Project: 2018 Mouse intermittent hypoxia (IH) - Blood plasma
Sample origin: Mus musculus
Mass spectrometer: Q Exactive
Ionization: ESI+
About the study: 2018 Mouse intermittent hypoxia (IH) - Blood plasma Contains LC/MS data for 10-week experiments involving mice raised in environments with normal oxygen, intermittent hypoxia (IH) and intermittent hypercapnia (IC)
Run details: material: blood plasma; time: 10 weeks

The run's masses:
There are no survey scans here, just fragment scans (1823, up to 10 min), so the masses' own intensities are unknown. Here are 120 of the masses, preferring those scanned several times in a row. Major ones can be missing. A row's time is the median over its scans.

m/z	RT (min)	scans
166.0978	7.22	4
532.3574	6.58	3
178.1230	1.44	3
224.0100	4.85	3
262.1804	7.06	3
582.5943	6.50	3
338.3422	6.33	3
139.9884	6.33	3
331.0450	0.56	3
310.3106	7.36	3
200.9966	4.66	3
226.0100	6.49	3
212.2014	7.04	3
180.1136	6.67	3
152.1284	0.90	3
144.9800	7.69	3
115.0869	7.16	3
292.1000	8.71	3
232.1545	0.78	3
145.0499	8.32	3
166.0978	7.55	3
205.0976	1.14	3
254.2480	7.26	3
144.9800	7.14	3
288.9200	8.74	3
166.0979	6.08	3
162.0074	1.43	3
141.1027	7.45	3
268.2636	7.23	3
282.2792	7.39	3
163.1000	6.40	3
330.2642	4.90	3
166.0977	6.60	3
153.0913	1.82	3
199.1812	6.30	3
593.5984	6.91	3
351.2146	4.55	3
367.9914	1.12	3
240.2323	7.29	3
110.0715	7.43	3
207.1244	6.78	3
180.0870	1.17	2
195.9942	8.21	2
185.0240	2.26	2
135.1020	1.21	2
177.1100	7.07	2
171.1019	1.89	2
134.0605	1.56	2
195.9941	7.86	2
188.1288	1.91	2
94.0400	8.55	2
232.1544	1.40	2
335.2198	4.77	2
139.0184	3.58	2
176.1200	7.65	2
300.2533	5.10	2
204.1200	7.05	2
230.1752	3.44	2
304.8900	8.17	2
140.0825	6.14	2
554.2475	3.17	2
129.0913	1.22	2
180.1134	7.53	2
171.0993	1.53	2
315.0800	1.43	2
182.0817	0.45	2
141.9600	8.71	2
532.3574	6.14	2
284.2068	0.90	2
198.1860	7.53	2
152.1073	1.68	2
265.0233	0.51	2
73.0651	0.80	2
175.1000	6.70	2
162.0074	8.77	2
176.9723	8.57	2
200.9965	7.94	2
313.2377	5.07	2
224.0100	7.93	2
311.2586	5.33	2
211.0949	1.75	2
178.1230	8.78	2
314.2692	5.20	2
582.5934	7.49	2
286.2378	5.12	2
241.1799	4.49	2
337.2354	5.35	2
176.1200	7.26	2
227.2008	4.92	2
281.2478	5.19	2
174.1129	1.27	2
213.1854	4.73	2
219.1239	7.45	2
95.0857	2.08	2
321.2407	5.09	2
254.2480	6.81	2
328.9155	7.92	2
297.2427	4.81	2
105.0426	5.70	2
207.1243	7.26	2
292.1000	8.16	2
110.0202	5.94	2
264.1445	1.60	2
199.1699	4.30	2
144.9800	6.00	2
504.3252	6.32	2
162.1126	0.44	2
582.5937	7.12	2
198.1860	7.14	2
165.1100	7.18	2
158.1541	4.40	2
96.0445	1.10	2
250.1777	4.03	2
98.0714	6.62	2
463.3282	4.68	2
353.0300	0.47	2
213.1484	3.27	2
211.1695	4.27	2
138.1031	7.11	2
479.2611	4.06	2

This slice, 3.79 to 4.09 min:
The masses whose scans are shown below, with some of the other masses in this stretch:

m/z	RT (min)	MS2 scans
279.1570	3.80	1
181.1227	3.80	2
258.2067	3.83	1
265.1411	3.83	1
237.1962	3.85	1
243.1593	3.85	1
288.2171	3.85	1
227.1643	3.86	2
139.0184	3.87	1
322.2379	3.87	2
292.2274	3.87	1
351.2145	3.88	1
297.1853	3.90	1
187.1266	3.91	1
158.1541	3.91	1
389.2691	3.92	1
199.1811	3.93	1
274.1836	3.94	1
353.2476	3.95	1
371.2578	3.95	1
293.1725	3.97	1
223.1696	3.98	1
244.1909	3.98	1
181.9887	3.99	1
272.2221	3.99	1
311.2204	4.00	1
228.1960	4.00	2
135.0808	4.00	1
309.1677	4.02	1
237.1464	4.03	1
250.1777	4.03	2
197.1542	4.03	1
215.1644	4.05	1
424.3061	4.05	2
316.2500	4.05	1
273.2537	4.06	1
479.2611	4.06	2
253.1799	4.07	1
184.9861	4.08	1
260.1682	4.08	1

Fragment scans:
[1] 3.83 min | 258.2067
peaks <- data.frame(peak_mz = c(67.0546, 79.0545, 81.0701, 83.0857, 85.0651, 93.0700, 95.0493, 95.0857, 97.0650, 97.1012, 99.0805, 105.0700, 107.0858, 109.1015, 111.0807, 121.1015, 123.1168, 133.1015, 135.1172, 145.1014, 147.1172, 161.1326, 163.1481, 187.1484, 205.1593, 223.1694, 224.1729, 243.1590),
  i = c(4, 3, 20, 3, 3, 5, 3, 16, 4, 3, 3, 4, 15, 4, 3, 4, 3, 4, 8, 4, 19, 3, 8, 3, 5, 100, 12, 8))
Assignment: Likely formula C14H24O3 ([M+NH4]+, ion C14H28NO3+). Confidence 0.94.
Peaks: 223.1694: C14H23O2+ loss of H2O + NH3; 205.1593: C14H21O+ loss of 2 H2O + NH3; 163.1481: C12H19+; 147.1172: C11H15+; 135.1172: C10H15+; 133.1015: C10H13+; 121.1015: C9H13+; 109.1015: C8H13+; 107.0858: C8H11+; 105.0700: C8H9+; 97.0650: C6H9O+; 95.0857: C7H11+; 93.0700: C7H9+; 81.0701: C6H9+

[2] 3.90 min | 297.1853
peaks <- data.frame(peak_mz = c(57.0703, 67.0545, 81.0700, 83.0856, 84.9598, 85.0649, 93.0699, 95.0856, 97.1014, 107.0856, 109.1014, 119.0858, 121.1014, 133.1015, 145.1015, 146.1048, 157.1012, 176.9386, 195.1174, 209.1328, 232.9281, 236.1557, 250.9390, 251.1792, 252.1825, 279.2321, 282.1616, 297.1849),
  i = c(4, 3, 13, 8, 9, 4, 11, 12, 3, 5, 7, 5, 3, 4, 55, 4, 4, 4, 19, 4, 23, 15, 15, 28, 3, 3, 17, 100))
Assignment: Ion formula C20H25O2+; adduct and structure open. Confidence 1.00. Likely class: Prenol lipids.
Peaks: 297.1849: precursor; 282.1616: C19H22O2+•; 251.1792: C19H23+ loss of CH2O2; 236.1557: C18H20+•; 209.1328: C16H17+ loss of C4H8O2; 195.1174: C15H15+; 157.1012: C12H13+; 145.1015: C11H13+; 133.1015: C10H13+; 121.1014: C9H13+; 119.0858: C9H11+; 109.1014: C8H13+; 107.0856: C8H11+; 97.1014: C7H13+; 95.0856: C7H11+; 93.0699: C7H9+; 85.0649: C5H9O+; 83.0856: C6H11+; 81.0700: C6H9+; 67.0545: C5H7+; 57.0703: C4H9+

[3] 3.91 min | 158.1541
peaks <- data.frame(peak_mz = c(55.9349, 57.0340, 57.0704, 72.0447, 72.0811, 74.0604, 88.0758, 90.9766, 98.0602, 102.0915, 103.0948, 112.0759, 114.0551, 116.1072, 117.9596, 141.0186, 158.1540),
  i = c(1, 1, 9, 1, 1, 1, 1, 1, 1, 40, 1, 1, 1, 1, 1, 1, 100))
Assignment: Likely formula C9H19NO ([M+H]+, ion C9H20NO+). Confidence 0.97.
Peaks: 158.1540: precursor; 102.0915: C5H12NO+ loss of C4H8; 57.0704: C4H9+

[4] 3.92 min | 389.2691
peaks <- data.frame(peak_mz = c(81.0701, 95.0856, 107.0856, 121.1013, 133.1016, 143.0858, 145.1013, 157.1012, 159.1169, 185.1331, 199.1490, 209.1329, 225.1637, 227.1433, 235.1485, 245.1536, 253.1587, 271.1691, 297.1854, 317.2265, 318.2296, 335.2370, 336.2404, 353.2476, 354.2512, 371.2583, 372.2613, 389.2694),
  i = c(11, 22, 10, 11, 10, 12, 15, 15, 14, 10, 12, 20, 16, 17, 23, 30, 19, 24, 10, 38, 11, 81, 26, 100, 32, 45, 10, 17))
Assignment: Ion formula C24H37O4+; adduct and structure open. Confidence 1.00.
Peaks: 389.2694: precursor; 371.2583: C24H35O3+ loss of H2O; 353.2476: C24H33O2+ loss of 2 H2O; 335.2370: C24H31O+ loss of 3 H2O; 317.2265: C24H29+; 271.1691: C18H23O2+; 245.1536: C16H21O2+; 227.1433: C16H19O+; 225.1637: C17H21+; 209.1329: C16H17+; 199.1490: C15H19+; 185.1331: C14H17+; 159.1169: C12H15+; 157.1012: C12H13+; 145.1013: C11H13+; 143.0858: C11H11+; 133.1016: C10H13+; 121.1013: C9H13+; 107.0856: C8H11+; 95.0856: C7H11+; 81.0701: C6H9+

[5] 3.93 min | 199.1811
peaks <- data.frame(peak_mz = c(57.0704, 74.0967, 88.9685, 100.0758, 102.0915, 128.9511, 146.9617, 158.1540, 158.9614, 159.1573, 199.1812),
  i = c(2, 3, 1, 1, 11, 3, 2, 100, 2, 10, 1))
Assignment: Ion formula C11H23N2O+; adduct and structure open. Confidence 0.97.
Peaks: 199.1812: precursor; 158.1540: C9H20NO+ loss of C2H3N; 102.0915: C5H12NO+ loss of C6H11N

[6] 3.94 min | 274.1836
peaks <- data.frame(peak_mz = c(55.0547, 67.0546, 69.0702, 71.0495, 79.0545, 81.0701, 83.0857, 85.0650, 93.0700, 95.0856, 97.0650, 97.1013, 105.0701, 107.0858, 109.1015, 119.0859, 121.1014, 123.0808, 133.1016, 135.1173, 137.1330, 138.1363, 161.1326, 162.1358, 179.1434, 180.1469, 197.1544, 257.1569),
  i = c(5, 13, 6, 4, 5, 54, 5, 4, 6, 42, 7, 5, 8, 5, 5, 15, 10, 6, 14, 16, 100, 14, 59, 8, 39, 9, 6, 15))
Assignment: Ion formula C14H28NO2S+; adduct and structure open. Confidence 0.96.
Peaks: 257.1569: C14H25O2S+ loss of NH3; 197.1544: C12H21O2+ loss of C2H7NS; 179.1434: C12H19O+; 161.1326: C12H17+; 137.1330: C10H17+; 135.1173: C10H15+; 133.1016: C10H13+; 123.0808: C8H11O+; 121.1014: C9H13+; 119.0859: C9H11+; 109.1015: C8H13+; 107.0858: C8H11+; 105.0701: C8H9+; 97.1013: C7H13+; 97.0650: C6H9O+; 95.0856: C7H11+; 93.0700: C7H9+; 83.0857: C6H11+; 81.0701: C6H9+; 79.0545: C6H7+; 71.0495: C4H7O+; 69.0702: C5H9+; 67.0546: C5H7+; 55.0547: C4H7+

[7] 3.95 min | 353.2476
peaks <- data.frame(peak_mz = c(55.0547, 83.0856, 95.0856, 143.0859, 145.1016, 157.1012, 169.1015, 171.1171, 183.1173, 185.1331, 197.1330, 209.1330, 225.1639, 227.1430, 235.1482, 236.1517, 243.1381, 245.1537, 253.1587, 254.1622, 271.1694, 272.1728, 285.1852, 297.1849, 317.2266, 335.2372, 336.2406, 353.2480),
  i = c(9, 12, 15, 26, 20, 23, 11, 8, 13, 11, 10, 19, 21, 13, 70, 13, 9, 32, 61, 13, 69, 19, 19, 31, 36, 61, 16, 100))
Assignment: Ion formula C24H33O2+; adduct and structure open. Confidence 0.99. Likely class: Steroids and steroid derivatives.
Peaks: 353.2480: precursor; 335.2372: C24H31O+ loss of H2O; 317.2266: C24H29+ loss of 2 H2O; 297.1849: C20H25O2+ loss of C4H8; 285.1852: C19H25O2+ loss of C5H8; 271.1694: C18H23O2+ loss of C6H10; 253.1587: C18H21O+; 245.1537: C16H21O2+; 243.1381: C16H19O2+; 235.1482: C18H19+; 227.1430: C16H19O+; 225.1639: C17H21+; 209.1330: C16H17+; 197.1330: C15H17+; 185.1331: C14H17+; 183.1173: C14H15+; 171.1171: C13H15+; 169.1015: C13H13+; 157.1012: C12H13+; 145.1016: C11H13+; 143.0859: C11H11+; 95.0856: C7H11+; 83.0856: C6H11+; 55.0547: C4H7+

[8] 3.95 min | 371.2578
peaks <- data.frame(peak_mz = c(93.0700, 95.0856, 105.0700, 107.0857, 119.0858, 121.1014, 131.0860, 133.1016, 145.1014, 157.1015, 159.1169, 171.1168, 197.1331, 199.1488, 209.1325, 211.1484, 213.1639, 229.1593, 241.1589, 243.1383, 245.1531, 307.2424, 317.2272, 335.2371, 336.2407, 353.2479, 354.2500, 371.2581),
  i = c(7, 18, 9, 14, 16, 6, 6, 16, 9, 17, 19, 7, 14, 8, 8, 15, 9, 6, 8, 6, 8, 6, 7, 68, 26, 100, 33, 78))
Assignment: Ion formula C24H35O3+; adduct and structure open. Confidence 1.00.
Peaks: 371.2581: precursor; 353.2479: C24H33O2+ loss of H2O; 335.2371: C24H31O+ loss of 2 H2O; 317.2272: C24H29+ loss of 3 H2O; 307.2424: C23H31+ loss of CH2O2 + H2O; 243.1383: C16H19O2+; 241.1589: C17H21O+; 229.1593: C16H21O+; 213.1639: C16H21+; 211.1484: C16H19+; 209.1325: C16H17+; 199.1488: C15H19+; 197.1331: C15H17+; 171.1168: C13H15+; 159.1169: C12H15+; 157.1015: C12H13+; 145.1014: C11H13+; 133.1016: C10H13+; 131.0860: C10H11+; 121.1014: C9H13+; 119.0858: C9H11+; 107.0857: C8H11+; 105.0700: C8H9+; 95.0856: C7H11+; 93.0700: C7H9+

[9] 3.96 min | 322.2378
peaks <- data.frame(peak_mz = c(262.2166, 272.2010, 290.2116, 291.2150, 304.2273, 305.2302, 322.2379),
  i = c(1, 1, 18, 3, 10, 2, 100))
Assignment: Likely formula C19H31NO3 ([M+H]+, ion C19H32NO3+). Confidence 0.96.
Ranked candidates for C19H31NO3 [M+H]+: Penicolinate D, COC(=O)c1ccc(CCCCCCCCCCC(C)O)cn1 0.10; CCCCCCCCC1CCC(O)c2[nH]c(C)c(OC)c(=O)c21 0.03; none of these 0.87
Peaks: 322.2379: precursor; 304.2273: C19H30NO2+ loss of H2O; 290.2116: C18H28NO2+ loss of CH4O; 272.2010: C18H26NO+; 262.2166: C17H28NO+ loss of C2H4O2

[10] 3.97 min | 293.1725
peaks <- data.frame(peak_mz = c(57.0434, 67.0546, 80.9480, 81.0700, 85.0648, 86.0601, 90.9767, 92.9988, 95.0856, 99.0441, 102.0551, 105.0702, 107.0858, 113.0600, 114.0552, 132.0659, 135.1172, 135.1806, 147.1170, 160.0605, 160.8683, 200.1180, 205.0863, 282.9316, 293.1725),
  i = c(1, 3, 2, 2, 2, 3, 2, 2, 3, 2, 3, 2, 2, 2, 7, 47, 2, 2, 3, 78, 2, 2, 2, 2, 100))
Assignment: Best ion formula, uncertain: C15H26NaO4+. This ion alone may not settle the call. Some main peaks are unassigned, so the spectrum may be mixed.

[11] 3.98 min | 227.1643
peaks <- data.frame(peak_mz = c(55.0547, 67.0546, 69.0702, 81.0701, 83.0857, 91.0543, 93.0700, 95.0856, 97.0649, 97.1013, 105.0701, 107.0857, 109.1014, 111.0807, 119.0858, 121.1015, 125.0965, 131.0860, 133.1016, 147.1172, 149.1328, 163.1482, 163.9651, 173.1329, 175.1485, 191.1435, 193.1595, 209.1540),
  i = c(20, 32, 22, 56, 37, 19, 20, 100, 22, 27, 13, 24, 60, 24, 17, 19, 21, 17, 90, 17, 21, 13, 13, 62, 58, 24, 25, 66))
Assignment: Ion formula C13H23O3+; adduct and structure open. Confidence 1.00.
Peaks: 209.1540: C13H21O2+ loss of H2O; 191.1435: C13H19O+ loss of 2 H2O; 173.1329: C13H17+ loss of 3 H2O; 163.1482: C12H19+ loss of CH2O2 + H2O; 149.1328: C11H17+ loss of C2H6O3; 147.1172: C11H15+; 133.1016: C10H13+; 131.0860: C10H11+; 125.0965: C8H13O+; 121.1015: C9H13+; 119.0858: C9H11+; 111.0807: C7H11O+; 109.1014: C8H13+; 107.0857: C8H11+; 105.0701: C8H9+; 97.1013: C7H13+; 97.0649: C6H9O+; 95.0856: C7H11+; 93.0700: C7H9+; 91.0543: C7H7+; 83.0857: C6H11+; 81.0701: C6H9+; 69.0702: C5H9+; 67.0546: C5H7+; 55.0547: C4H7+

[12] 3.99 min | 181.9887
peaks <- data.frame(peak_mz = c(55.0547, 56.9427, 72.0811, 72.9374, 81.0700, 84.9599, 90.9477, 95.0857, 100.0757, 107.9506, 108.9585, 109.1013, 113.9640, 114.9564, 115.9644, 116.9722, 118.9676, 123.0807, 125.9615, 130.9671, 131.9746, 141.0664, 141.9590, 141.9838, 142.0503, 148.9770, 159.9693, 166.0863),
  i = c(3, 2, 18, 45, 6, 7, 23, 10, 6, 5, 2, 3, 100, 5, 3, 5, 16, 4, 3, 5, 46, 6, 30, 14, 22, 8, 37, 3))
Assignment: Reads as inorganic or metal-containing ion. Confidence 0.80.

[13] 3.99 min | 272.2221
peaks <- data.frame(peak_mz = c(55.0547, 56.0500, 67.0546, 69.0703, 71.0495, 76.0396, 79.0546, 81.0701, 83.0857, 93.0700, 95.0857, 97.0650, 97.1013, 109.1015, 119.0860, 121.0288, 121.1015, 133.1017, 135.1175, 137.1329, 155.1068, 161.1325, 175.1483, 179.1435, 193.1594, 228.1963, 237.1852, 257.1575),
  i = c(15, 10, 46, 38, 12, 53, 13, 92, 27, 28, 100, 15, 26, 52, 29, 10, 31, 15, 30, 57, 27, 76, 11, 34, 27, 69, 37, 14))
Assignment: Ion formula C15H30NO3+; adduct and structure open. Confidence 0.97.
Peaks: 237.1852: C15H25O2+ loss of H2O + NH3; 228.1963: C13H26NO2+ loss of C2H4O; 193.1594: C13H21O+; 179.1435: C12H19O+; 175.1483: C13H19+; 161.1325: C12H17+; 155.1068: C9H15O2+; 137.1329: C10H17+; 135.1175: C10H15+; 133.1017: C10H13+; 121.1015: C9H13+; 119.0860: C9H11+; 109.1015: C8H13+; 97.1013: C7H13+; 97.0650: C6H9O+; 95.0857: C7H11+; 93.0700: C7H9+; 83.0857: C6H11+; 81.0701: C6H9+; 79.0546: C6H7+; 71.0495: C4H7O+; 69.0703: C5H9+; 67.0546: C5H7+; 55.0547: C4H7+

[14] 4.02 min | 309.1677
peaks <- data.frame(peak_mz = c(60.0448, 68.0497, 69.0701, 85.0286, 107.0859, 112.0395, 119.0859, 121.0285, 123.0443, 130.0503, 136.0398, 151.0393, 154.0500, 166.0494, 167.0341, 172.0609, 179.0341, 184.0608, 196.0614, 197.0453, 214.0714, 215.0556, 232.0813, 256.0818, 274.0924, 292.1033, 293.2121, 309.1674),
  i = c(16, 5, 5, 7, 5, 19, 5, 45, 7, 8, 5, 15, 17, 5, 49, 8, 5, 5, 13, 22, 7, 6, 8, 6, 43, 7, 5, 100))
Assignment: Best ion formula, uncertain: C15H26NaO5+. This ion alone may not settle the call.

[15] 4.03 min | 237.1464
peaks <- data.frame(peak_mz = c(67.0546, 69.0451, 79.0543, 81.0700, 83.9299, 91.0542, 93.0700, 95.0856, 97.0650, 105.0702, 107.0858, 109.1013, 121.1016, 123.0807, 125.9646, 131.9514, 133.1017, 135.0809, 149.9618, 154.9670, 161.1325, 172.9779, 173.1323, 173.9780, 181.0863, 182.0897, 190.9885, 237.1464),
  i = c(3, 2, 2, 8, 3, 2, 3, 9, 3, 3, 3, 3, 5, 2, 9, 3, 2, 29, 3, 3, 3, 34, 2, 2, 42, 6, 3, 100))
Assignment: Best ion formula, uncertain: C12H22NaO3+.

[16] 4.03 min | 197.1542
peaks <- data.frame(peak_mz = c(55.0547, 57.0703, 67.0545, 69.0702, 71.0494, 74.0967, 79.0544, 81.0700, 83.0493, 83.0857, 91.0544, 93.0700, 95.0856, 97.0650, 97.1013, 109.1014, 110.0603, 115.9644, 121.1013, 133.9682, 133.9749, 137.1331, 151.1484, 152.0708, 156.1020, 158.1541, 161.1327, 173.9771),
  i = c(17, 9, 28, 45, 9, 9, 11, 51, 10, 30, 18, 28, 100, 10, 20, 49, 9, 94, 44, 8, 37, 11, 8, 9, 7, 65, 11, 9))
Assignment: Ion formula C12H21O2+; adduct and structure open. Confidence 0.91.
Peaks: 161.1327: C12H17+ loss of 2 H2O; 151.1484: C11H19+ loss of CH2O2; 137.1331: C10H17+ loss of C2H4O2; 121.1013: C9H13+ loss of C3H8O2; 109.1014: C8H13+ loss of C4H8O2; 97.1013: C7H13+; 97.0650: C6H9O+; 95.0856: C7H11+; 93.0700: C7H9+; 91.0544: C7H7+; 83.0857: C6H11+; 83.0493: C5H7O+; 81.0700: C6H9+; 79.0544: C6H7+; 71.0494: C4H7O+; 69.0702: C5H9+; 67.0545: C5H7+; 57.0703: C4H9+; 55.0547: C4H7+

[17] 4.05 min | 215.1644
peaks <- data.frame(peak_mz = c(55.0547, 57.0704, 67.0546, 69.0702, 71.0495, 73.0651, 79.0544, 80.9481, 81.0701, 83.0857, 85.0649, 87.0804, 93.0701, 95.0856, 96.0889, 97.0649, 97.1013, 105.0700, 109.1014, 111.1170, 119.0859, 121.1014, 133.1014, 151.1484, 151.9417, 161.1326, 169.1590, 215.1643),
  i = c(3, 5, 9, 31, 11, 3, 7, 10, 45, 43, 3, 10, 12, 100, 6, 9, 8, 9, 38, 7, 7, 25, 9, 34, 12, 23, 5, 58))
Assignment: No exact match. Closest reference: Dodecanedioic acid, O=C(O)CCCCCCCCCCC(=O)O ([M+H-H2O]+ 213.1485), shifted by +2.0157 (+H2). That gives C12H23O3+. Most simply two more hydrogens (a reduced form), position undetermined. The formula is firmer than the structure.
Peaks: 215.1643: precursor; 169.1590: C11H21O+ loss of CH2O2; 161.1326: C12H17+ loss of 3 H2O; 151.1484: C11H19+ loss of CH2O2 + H2O; 133.1014: C10H13+; 121.1014: C9H13+; 119.0859: C9H11+; 111.1170: C8H15+; 109.1014: C8H13+; 105.0700: C8H9+; 97.1013: C7H13+; 97.0649: C6H9O+; 95.0856: C7H11+; 93.0701: C7H9+; 87.0804: C5H11O+; 85.0649: C5H9O+; 83.0857: C6H11+; 81.0701: C6H9+; 79.0544: C6H7+; 73.0651: C4H9O+; 71.0495: C4H7O+; 69.0702: C5H9+; 67.0546: C5H7+; 57.0704: C4H9+; 55.0547: C4H7+

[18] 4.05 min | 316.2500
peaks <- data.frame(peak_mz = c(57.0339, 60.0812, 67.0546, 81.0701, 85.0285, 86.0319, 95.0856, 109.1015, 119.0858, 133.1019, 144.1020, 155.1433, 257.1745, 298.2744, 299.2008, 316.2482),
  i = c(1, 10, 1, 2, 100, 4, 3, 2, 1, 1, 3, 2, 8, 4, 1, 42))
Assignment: C17H33NO4, seen as [M+H]+: CAR 10:0. Branching and the place of the chain on the backbone are not determined.
Peaks: 316.2482: precursor; 257.1745: C14H25O4+ loss of C3H9N; 155.1433: C10H19O+; 144.1020: C7H14NO2+; 95.0856: C7H11+; 85.0285: C4H5O2+; 81.0701: C6H9+; 60.0812: C3H10N+; 57.0339: C3H5O+

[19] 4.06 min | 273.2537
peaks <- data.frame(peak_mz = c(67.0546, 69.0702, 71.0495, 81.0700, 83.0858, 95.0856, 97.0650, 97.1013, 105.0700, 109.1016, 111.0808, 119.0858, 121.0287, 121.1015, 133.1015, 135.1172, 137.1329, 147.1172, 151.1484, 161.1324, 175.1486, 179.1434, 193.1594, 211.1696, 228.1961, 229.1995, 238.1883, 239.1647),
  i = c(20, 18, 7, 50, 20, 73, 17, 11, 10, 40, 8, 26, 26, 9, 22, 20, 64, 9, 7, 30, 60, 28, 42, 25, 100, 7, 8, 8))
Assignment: Possibly a dimer of the ion at 137.1329. Precursor loses C2H7N to 228.1961. Fragments with one fitting formula: 151.1484 C11H19+, 137.1329 C10H17+, 109.1016 C8H13+, 97.1013 C7H13+, 95.0856 C7H11+, 83.0858 C6H11+, 81.0700 C6H9+, 71.0495 C4H7O+, 69.0702 C5H9+, 67.0546 C5H7+. Ranked ion formulas (unconfirmed): C15H33N2O2+ 0.15. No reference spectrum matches.

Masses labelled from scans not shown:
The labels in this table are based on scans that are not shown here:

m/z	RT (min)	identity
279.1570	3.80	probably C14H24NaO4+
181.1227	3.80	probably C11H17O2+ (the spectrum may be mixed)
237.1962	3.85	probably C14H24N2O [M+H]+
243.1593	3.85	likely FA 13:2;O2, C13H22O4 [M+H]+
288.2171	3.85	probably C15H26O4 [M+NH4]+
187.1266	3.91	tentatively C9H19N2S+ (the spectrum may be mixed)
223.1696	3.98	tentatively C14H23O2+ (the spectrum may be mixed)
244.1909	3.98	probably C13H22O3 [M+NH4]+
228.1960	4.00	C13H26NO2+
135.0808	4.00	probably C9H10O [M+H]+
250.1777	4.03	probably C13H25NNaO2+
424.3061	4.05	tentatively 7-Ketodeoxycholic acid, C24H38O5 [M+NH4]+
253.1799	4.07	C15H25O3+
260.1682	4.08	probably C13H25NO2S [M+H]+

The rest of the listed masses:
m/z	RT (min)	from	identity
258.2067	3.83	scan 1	probably C14H24O3 [M+NH4]+
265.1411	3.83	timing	probably [M+Na]+ of the molecule that gives 243.1593 (likely FA 13:2;O2)
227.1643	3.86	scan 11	C13H23O3+
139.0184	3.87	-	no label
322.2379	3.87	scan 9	probably C19H31NO3 [M+H]+
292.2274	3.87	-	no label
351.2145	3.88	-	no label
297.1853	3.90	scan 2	C20H25O2+
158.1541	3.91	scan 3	probably C9H19NO [M+H]+
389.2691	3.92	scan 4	C24H37O4+
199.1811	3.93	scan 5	C11H23N2O+
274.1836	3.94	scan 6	C14H28NO2S+
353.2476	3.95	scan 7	C24H33O2+
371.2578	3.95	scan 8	C24H35O3+
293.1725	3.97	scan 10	tentatively C15H26NaO4+ (the spectrum may be mixed)
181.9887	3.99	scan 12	probably an inorganic or metal-containing ion
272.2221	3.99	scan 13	C15H30NO3+
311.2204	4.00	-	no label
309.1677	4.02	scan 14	tentatively C15H26NaO5+
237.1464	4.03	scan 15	tentatively C12H22NaO3+
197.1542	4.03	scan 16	C12H21O2+
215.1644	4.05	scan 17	C12H23O3+
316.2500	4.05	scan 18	putatively CAR 10:0, C17H33NO4 [M+H]+
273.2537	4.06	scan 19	no label
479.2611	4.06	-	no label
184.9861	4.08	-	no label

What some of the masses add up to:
- At 3.85 min, 2 masses probably come from one molecule, likely FA 13:2;O2 (C13H22O4): 243.1593 [M+H]+ and 265.1411 [M+Na]+.